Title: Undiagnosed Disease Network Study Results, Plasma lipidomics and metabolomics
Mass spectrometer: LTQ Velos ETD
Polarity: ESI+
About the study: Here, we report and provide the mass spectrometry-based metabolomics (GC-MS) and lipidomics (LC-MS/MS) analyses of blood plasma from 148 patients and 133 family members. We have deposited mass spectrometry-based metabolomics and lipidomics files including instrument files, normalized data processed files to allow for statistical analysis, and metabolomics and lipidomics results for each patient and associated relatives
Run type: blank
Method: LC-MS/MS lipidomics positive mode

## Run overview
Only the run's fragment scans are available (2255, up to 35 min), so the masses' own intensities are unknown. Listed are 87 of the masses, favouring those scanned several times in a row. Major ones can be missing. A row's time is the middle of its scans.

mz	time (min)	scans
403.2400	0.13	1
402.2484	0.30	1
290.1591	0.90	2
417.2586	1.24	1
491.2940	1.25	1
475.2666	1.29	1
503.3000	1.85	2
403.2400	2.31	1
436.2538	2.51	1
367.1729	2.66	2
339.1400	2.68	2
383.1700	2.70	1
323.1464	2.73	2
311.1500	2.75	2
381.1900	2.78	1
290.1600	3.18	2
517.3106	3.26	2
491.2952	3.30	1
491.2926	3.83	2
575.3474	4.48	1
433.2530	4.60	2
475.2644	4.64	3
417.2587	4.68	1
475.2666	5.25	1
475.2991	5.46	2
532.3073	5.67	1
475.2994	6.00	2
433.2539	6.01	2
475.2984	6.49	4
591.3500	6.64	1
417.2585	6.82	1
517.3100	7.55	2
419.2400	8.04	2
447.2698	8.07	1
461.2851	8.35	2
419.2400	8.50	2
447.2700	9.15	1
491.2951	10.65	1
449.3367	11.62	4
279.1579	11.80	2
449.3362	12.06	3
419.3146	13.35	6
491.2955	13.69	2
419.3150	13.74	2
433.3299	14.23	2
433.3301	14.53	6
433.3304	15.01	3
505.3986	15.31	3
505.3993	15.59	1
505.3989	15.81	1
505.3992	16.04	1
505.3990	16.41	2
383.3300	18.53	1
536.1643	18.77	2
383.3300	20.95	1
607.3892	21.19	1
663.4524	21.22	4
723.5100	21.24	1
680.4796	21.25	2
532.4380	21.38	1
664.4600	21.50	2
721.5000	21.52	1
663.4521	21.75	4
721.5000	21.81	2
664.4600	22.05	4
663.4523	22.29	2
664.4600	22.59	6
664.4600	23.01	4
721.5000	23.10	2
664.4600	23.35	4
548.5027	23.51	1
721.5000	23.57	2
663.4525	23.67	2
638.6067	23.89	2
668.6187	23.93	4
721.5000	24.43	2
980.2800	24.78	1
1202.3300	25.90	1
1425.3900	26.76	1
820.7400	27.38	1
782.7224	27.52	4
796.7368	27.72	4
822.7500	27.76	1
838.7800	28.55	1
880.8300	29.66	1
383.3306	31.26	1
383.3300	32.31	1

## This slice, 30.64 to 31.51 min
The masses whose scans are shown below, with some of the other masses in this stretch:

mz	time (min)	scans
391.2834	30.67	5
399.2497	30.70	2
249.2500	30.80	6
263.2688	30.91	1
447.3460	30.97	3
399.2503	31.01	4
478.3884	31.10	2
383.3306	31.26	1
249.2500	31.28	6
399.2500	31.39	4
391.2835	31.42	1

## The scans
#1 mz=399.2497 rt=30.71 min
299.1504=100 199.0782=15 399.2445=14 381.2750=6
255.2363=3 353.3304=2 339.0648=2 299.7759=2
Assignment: The ion is C18H40O7P+. A better scan would help confirm this. Much of the strong signal is not assigned to this ion.

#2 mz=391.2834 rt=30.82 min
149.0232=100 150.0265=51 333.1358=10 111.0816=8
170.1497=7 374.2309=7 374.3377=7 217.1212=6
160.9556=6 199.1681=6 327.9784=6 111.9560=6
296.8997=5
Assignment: Ion C24H39O4+, likely [M+H]+ of C24H38O4; structure open. Likely class: Benzene and substituted derivatives.
Peak formulas, by exact mass:
- 217.1212 = C14H17O2+ (C10H22O2 lost)
- 199.1681 = C12H23O2+ (C12H16O2 lost)
- 149.0232 = C8H5O3+

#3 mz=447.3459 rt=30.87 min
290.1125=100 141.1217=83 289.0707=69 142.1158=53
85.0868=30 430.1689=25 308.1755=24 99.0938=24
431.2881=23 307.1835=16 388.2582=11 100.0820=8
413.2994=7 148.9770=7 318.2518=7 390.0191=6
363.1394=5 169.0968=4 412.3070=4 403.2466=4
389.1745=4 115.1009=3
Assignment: Ion formula probably C28H47O4+. A better scan would help confirm this. Much of the strong signal is not assigned to this ion.

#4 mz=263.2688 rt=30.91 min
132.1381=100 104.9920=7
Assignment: Ion formula probably C14H35N2O2+.
Peak formulas, by exact mass:
- 132.1381 = C7H18NO+ (C7H17NO lost)

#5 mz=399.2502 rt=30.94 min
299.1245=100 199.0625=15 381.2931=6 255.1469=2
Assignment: [M+H]+ of C18H39O7P, probably Tri(butoxyethyl)phosphate, CCCCOCCOP(=O)(OCCOCCCC)OCCOCCCC. Likely class: Organic phosphoric acids and derivatives. A better scan would help confirm this.
Structure candidates for C18H39O7P [M+H]+, most likely first:
- Tri(butoxyethyl)phosphate, CCCCOCCOP(=O)(OCCOCCCC)OCCOCCCC, p=0.85
- none of these, p=0.15
Peak formulas, by exact mass:
- 299.1245 = C11H24O7P+ (C7H16 lost)

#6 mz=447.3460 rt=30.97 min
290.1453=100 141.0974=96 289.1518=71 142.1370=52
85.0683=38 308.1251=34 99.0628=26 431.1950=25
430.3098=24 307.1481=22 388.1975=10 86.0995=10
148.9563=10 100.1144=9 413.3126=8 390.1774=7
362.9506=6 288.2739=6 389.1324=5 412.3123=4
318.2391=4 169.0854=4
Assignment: Ion formula probably C28H47O4+. A better scan would help confirm this. Much of the strong signal is not assigned to this ion.

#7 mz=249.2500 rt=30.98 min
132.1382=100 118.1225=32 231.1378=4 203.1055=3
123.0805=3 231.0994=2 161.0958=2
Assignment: Not annotated.

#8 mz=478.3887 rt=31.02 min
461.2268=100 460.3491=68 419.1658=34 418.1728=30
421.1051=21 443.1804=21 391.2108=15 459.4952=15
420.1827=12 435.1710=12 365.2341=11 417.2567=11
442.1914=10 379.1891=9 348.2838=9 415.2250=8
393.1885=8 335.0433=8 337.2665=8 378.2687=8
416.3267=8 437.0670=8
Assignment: Ion formula probably C29H52NO4+. A better scan would help confirm this.

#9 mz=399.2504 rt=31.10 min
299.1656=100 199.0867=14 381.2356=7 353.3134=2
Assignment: The ion is C18H40O7P+. A better scan would help confirm this. Much of the strong signal is not assigned to this ion.

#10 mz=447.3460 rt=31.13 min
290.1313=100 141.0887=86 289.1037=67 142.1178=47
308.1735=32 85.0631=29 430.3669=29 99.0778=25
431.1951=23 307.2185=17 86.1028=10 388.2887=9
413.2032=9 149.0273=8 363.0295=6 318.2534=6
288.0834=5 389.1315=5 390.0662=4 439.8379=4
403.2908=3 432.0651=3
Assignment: Ion formula probably C28H47O4+. A better scan would help confirm this. Much of the strong signal is not assigned to this ion.

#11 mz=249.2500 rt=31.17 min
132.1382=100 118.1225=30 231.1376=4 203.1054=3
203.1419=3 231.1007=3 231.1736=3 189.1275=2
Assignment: No confident match or formula.

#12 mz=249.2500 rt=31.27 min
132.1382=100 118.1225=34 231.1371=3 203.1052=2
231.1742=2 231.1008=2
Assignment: No confident match or formula.

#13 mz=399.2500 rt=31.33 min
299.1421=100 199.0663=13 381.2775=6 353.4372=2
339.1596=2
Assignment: The ion is C18H40O7P+. A better scan would help confirm this. Much of the strong signal is not assigned to this ion.

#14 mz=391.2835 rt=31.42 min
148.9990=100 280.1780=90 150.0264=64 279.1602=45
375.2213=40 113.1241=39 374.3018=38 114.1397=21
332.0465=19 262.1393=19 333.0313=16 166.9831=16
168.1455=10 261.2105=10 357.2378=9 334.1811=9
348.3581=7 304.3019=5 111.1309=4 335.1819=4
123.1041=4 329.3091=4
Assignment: Ion formula probably C24H39O4+. Much of the strong signal is not assigned to this ion.

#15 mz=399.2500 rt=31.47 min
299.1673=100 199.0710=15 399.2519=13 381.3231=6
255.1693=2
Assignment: The ion is C18H40O7P+. A better scan would help confirm this. Much of the strong signal is not assigned to this ion.

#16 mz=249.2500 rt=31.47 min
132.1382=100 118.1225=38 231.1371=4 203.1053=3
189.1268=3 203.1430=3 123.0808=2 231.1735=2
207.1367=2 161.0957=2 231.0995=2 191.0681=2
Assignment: Not annotated.

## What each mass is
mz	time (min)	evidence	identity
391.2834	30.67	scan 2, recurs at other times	probably C24H38O4 [M+H]+ (perhaps background, or a peak's tail)
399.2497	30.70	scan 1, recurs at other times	probably C18H40O7P+ (the spectrum may be mixed) (perhaps background, or a peak's tail)
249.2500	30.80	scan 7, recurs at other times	unassigned (perhaps background, or a peak's tail)
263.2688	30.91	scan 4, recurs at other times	tentatively C14H35N2O2+ (perhaps background, or a peak's tail)
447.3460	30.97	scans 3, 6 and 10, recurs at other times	tentatively C28H47O4+ (the spectrum may be mixed) (perhaps background, or a peak's tail)
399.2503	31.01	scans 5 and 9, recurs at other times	likely Tri(butoxyethyl)phosphate, C18H39O7P [M+H]+, usually a lab contaminant (perhaps background, or a peak's tail)
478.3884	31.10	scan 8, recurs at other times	tentatively C29H52NO4+ (perhaps background, or a peak's tail)
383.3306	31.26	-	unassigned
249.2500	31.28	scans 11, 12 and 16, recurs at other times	unassigned (perhaps background, or a peak's tail)
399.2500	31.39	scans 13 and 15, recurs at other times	probably C18H40O7P+ (the spectrum may be mixed) (perhaps background, or a peak's tail)
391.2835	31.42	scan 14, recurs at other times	tentatively C24H39O4+ (the spectrum may be mixed) (perhaps background, or a peak's tail)